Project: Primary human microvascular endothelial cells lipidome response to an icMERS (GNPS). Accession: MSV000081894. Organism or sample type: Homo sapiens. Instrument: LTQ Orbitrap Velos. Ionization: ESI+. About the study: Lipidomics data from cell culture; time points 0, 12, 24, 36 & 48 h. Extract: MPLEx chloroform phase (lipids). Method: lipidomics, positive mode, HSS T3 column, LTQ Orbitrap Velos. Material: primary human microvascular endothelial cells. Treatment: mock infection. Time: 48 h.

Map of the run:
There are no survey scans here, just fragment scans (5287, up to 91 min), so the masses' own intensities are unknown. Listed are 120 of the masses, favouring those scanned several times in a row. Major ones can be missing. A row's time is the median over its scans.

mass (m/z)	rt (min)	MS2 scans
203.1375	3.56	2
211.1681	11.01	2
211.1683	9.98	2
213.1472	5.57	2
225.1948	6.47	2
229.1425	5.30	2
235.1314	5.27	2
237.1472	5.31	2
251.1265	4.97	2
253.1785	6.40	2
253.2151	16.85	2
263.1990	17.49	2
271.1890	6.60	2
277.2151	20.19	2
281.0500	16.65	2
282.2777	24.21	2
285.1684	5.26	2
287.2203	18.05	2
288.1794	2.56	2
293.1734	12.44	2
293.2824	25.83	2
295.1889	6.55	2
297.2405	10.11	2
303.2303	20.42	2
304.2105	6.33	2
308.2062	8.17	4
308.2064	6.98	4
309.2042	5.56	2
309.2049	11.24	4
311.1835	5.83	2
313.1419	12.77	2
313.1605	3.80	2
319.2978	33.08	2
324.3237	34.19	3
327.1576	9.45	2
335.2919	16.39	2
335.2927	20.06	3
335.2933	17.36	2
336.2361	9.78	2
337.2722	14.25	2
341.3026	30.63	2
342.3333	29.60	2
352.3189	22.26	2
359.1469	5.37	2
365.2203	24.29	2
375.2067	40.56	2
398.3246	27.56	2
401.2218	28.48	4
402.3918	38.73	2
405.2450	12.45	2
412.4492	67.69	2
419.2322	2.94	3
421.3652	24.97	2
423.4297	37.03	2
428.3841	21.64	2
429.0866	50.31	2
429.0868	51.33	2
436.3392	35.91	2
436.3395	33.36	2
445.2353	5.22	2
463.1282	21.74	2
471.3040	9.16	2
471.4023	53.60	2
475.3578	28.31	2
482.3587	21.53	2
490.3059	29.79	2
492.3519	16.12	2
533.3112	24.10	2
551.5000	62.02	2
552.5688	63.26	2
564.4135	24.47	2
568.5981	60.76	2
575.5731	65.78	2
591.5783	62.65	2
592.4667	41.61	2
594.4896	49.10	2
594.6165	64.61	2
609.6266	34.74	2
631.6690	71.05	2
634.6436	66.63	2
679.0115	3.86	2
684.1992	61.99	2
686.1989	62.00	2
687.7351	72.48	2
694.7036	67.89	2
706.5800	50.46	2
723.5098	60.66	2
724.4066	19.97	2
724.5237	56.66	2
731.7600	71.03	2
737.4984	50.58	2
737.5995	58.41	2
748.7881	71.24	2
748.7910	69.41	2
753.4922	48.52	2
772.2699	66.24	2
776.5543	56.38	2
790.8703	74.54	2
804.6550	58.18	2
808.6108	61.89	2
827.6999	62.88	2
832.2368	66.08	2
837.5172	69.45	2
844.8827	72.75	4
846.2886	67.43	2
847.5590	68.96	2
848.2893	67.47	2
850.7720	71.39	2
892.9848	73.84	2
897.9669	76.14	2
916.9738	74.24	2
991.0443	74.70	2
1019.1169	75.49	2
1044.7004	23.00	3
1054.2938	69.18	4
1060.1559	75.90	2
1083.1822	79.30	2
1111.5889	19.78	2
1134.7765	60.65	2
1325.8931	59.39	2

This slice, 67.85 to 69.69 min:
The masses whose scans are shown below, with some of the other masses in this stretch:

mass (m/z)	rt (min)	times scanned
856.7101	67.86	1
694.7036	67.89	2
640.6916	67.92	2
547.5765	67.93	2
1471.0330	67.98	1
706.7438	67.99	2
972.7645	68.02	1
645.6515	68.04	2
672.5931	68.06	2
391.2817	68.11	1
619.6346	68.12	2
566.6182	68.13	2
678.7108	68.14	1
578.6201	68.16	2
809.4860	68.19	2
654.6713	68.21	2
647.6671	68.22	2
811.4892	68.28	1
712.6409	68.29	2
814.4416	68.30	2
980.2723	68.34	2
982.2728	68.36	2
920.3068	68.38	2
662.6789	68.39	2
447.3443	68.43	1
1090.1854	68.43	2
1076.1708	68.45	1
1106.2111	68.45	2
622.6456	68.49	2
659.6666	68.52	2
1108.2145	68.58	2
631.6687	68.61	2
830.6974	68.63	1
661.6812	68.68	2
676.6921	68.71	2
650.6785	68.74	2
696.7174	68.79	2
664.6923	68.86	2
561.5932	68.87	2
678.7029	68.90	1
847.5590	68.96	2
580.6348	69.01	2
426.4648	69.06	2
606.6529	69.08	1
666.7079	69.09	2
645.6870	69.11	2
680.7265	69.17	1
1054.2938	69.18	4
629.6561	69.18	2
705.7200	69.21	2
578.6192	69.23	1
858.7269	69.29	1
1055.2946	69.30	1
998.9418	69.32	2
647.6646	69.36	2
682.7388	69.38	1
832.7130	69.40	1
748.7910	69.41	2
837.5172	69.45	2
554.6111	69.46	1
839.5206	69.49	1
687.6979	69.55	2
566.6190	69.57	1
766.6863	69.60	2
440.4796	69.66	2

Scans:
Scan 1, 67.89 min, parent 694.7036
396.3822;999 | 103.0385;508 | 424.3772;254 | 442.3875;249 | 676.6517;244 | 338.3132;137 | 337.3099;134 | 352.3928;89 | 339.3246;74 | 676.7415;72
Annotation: A weak lead: Cer 45:0;O2, C45H91NO3, [M+H]+.
Assigned peaks: 103.0385: C4H7O3+; 337.3099: C22H41O2+; 339.3246: C22H43O2+; 352.3928: C24H50N+; 396.3822: C25H50NO2+

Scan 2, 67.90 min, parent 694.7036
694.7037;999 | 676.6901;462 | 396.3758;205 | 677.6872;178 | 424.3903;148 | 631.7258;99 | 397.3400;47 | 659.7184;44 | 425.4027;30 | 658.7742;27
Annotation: Ion formula probably C45H92NO3+.

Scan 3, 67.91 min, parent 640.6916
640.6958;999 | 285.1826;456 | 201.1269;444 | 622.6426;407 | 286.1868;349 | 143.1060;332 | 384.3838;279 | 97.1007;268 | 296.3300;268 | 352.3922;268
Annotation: Reads as inorganic or metal-containing ion. This scan alone may not settle the call.

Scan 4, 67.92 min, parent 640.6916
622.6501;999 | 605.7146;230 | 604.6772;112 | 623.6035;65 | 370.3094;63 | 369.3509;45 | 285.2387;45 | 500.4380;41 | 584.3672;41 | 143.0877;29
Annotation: Reads as inorganic or metal-containing ion. This scan alone may not settle the call.

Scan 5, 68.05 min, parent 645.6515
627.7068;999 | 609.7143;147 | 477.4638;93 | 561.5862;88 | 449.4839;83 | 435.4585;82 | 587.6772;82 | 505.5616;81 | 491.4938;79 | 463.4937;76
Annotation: Ion formula probably C44H85O2+. This scan alone may not settle the call.

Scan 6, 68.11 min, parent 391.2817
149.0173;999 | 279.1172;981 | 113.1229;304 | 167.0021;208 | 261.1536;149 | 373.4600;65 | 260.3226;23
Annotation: Ion formula probably C24H39O4+. Much of the strong signal is not assigned to this ion.

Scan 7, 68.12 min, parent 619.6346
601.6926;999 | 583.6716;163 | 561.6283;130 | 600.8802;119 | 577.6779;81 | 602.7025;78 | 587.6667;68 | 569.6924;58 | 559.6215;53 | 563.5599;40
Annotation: Composition C42H83O2+; not identified further. This scan alone may not settle the call.

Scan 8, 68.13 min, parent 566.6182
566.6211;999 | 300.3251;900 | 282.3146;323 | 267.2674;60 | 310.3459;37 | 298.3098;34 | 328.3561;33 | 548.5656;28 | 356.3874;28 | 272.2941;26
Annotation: Ion formula probably C38H80NO+. This scan alone may not settle the call.
Assigned peaks: 267.2674: C18H35O+; 282.3146: C19H40N+; 300.3251: C19H42NO+; 310.3459: C21H44N+; 566.6211: C38H80NO+ precursor

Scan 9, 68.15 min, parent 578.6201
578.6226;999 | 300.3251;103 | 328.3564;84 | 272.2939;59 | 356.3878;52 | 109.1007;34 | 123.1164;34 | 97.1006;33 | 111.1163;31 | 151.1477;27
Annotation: Ranked ion formulas (unconfirmed): C39H80NO+, score 0.76. If right, neutral C39H79NO, [M+H]+. Assuming C39H80NO+: assigned ions: 356.3878 C23H50NO+, 328.3564 C21H46NO+, 300.3251 C19H42NO+, 272.2939 C17H38NO+, 151.1477 C11H19+, 123.1164 C9H15+, 111.1163 C8H15+, 109.1007 C8H13+, 97.1006 C7H13+. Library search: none.

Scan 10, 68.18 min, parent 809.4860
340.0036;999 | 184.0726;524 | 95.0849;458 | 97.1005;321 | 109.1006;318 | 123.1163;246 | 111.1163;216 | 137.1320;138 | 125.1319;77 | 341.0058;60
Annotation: By mass alone: 137.1320 C10H17+, 125.1319 C9H17+, 123.1163 C9H15+, 111.1163 C8H15+, 109.1006 C8H13+, 97.1005 C7H13+, 95.0849 C7H11+. No confident formula. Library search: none.

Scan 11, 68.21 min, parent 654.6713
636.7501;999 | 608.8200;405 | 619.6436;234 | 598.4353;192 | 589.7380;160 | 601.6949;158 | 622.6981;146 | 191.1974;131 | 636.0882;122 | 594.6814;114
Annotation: Reads as inorganic or metal-containing ion.

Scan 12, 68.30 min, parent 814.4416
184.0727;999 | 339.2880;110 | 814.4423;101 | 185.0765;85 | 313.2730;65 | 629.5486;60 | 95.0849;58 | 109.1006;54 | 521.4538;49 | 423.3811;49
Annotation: By mass alone: 109.1006 C8H13+, 95.0849 C7H11+. No confident formula. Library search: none.

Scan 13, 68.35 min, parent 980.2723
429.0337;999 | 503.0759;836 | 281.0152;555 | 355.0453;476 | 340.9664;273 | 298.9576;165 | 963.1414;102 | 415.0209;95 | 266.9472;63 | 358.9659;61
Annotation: Reads as siloxane background ion. This scan alone may not settle the call.

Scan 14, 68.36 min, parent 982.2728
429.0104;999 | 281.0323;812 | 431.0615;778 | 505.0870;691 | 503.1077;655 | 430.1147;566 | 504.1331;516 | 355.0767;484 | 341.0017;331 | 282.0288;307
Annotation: Reads as siloxane background ion. This scan alone may not settle the call.

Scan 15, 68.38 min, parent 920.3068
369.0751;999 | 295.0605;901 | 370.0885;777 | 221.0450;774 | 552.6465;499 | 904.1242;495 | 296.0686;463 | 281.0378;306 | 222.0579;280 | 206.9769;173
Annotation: Reads as siloxane background ion. This scan alone may not settle the call.

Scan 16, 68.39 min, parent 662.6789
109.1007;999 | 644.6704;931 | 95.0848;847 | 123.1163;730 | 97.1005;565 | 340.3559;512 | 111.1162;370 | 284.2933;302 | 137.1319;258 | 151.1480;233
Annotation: Level 4: C44H88NO2+.
Assigned peaks: 95.0848: C7H11+; 97.1005: C7H13+; 109.1007: C8H13+; 111.1162: C8H15+; 123.1163: C9H15+; 137.1319: C10H17+; 151.1480: C11H19+; 284.2933: C18H38NO+; 340.3559: C22H46NO+; 644.6704: C44H86NO+ (H2O lost)

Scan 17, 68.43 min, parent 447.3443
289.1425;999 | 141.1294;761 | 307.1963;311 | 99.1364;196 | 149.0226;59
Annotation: Ion formula probably C28H47O4+. This scan alone may not settle the call. Much of the strong signal is not assigned to this ion.

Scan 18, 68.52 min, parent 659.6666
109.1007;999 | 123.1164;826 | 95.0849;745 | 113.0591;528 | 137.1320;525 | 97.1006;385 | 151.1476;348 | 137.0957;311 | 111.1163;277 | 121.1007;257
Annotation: Ranked ion formulas (unconfirmed): C45H87O2+, score 0.90. Assuming C45H87O2+: assigned product ions: 151.1476 C11H19+, 137.1320 C10H17+, 137.0957 C9H13O+, 123.1164 C9H15+, 121.1007 C9H13+, 113.0591 C6H9O2+, 111.1163 C8H15+, 109.1007 C8H13+, 97.1006 C7H13+, 95.0849 C7H11+. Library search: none.

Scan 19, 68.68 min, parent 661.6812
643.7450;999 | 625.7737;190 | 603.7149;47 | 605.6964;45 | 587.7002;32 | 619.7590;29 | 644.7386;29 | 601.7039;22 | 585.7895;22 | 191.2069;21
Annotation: Reads as inorganic or metal-containing ion.

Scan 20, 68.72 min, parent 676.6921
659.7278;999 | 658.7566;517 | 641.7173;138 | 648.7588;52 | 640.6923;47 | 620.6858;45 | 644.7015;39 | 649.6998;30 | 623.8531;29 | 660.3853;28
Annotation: Ion formula probably C45H90NO2+. This scan alone may not settle the call. Much of the strong signal is not assigned to this ion.

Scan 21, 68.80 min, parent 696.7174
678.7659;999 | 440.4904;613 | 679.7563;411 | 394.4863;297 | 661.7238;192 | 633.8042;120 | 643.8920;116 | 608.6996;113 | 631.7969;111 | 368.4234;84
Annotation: Reads as inorganic or metal-containing ion.

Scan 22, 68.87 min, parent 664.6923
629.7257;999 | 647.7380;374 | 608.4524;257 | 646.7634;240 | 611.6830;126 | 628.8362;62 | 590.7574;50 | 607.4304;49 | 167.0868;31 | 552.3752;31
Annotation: Composition C44H90NO2+; not identified further. This scan alone may not settle the call. Much of the strong signal is not assigned to this ion.

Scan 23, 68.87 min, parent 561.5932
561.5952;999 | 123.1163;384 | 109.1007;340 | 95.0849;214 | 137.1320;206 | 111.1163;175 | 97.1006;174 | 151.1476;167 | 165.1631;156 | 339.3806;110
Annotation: Ion formula probably C39H77O+.
Candidates for C39H76O [M+H]+, with the chance of each: 0.35 nonatriacont-30-en-2-one, CCCCCCCCC=CCCCCCCCCCCCCCCCCCCCCCCCCCCCC(C)=O; 0.65 not listed
Assigned peaks: 95.0849: C7H11+; 97.1006: C7H13+; 109.1007: C8H13+; 111.1163: C8H15+; 123.1163: C9H15+; 137.1320: C10H17+; 151.1476: C11H19+; 165.1631: C12H21+; 561.5952: C39H77O+ precursor

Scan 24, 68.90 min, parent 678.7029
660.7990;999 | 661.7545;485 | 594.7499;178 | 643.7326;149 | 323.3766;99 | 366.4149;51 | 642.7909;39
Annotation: Reads as inorganic or metal-containing ion.

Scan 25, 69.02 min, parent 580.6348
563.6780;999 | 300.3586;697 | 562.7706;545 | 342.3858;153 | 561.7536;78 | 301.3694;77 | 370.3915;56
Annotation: Composition C39H82NO+; not identified further. This scan alone may not settle the call.

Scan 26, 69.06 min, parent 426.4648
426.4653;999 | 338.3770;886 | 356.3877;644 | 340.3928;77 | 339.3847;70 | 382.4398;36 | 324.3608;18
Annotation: Composition C28H60NO+; not identified further. Class: Organonitrogen compounds.
Assigned peaks: 338.3770: C23H48N+ (C5H12O lost); 340.3928: C23H50N+ (C5H10O lost); 356.3877: C23H50NO+ (C5H10 lost); 382.4398: C26H56N+ (C2H4O lost); 426.4653: C28H60NO+ precursor

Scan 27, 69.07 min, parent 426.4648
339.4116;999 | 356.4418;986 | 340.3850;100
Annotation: Composition C28H60NO+; not identified further. This scan alone may not settle the call.

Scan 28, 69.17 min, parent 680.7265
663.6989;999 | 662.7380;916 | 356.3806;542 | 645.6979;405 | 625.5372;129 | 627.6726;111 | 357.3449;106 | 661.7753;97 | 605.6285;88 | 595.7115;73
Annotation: Reads as inorganic or metal-containing ion.

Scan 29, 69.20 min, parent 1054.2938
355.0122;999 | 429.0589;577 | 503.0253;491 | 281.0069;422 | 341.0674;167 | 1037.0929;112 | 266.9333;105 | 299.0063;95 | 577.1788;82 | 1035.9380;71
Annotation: Reads as siloxane background ion. This scan alone may not settle the call.

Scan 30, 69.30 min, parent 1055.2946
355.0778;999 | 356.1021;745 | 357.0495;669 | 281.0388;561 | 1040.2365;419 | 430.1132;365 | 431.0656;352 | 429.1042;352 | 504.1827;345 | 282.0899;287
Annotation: Reads as siloxane background ion. This scan alone may not settle the call.

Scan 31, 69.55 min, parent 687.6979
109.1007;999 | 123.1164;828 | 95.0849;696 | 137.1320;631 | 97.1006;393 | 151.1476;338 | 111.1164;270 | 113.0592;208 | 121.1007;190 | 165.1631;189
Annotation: Ranked ion formulas (unconfirmed): C47H91O2+, score 0.90. If right, neutral C47H90O2, [M+H]+. Assuming C47H91O2+: fragment formulas: 165.1631 C12H21+, 151.1476 C11H19+, 137.1320 C10H17+, 123.1164 C9H15+, 121.1007 C9H13+, 113.0592 C6H9O2+, 111.1164 C8H15+, 109.1007 C8H13+, 97.1006 C7H13+, 95.0849 C7H11+. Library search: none.

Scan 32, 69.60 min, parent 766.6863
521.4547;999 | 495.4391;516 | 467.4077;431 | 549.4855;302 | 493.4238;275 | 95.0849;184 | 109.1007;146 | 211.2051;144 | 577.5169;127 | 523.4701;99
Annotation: [M+NH4]+ of TG 44:1, C47H88O6 (rule-based lipid annotation).
Assigned peaks: 95.0849: C7H11+; 109.1007: C8H13+; 211.2051: C14H27O+; 467.4077: C29H55O4+; 493.4238: C31H57O4+; 495.4391: C31H59O4+; 521.4547: C33H61O4+; 523.4701: C33H63O4+; 549.4855: C35H65O4+; 577.5169: C37H69O4+

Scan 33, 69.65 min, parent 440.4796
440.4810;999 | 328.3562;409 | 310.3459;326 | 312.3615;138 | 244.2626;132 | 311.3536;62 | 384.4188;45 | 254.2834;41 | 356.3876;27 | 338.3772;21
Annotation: Composition C29H62NO+; not identified further.
Assigned peaks: 244.2626: C15H34NO+; 254.2834: C17H36N+; 310.3459: C21H44N+; 312.3615: C21H46N+; 328.3562: C21H46NO+; 338.3772: C23H48N+; 356.3876: C23H50NO+ (C6H12 lost); 384.4188: C25H54NO+ (C4H8 lost); 440.4810: C29H62NO+ precursor

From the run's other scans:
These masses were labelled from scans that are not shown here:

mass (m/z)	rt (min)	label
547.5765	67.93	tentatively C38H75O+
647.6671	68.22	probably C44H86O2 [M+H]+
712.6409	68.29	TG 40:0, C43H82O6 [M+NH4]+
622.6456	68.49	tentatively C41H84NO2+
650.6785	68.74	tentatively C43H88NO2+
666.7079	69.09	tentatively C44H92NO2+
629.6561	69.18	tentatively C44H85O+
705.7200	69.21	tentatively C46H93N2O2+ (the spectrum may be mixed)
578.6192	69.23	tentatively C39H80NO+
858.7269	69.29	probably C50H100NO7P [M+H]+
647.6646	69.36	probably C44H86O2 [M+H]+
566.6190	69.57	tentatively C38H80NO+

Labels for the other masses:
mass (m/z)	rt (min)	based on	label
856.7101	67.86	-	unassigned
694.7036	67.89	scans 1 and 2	tentatively Cer 45:0;O2, C45H91NO3 [M+H]+
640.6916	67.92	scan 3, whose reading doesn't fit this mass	unassigned
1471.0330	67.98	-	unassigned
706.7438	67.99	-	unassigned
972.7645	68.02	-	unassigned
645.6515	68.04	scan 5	tentatively C44H85O2+
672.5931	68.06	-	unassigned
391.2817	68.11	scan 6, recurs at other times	tentatively C24H39O4+ (the spectrum may be mixed) (perhaps background, or a peak's tail)
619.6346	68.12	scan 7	probably C42H83O2+
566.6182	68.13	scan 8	tentatively C38H80NO+
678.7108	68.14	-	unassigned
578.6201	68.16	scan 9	unassigned
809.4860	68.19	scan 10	unassigned
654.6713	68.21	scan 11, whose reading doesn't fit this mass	unassigned
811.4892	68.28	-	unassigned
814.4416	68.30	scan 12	unassigned
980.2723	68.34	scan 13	probably a siloxane background ion
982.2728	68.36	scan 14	probably a siloxane background ion
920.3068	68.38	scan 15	probably a siloxane background ion
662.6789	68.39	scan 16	C44H88NO2+
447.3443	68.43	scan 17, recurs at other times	tentatively C28H47O4+ (the spectrum may be mixed) (perhaps background, or a peak's tail)
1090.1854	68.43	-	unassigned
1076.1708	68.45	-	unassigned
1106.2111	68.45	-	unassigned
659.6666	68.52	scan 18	unassigned
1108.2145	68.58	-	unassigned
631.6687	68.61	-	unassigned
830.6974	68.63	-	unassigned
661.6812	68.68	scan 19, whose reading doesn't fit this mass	unassigned
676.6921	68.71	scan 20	tentatively C45H90NO2+ (the spectrum may be mixed)
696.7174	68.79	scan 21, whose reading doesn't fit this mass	unassigned
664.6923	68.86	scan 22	probably C44H90NO2+ (the spectrum may be mixed)
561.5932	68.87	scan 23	tentatively C39H77O+
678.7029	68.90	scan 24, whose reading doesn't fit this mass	unassigned
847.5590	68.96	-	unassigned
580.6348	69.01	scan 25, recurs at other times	probably C39H82NO+ (perhaps background, or a peak's tail)
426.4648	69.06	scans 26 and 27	C28H60NO+
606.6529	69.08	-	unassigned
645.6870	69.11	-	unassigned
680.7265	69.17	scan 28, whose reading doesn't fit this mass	unassigned
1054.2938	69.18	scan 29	probably a siloxane background ion
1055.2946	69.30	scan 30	probably a siloxane background ion
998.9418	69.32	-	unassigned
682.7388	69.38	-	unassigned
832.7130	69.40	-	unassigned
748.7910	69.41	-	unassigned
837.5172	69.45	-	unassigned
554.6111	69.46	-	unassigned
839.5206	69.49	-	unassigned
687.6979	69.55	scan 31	unassigned
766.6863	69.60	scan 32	TG 44:1, C47H88O6 [M+NH4]+
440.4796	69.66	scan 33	C29H62NO+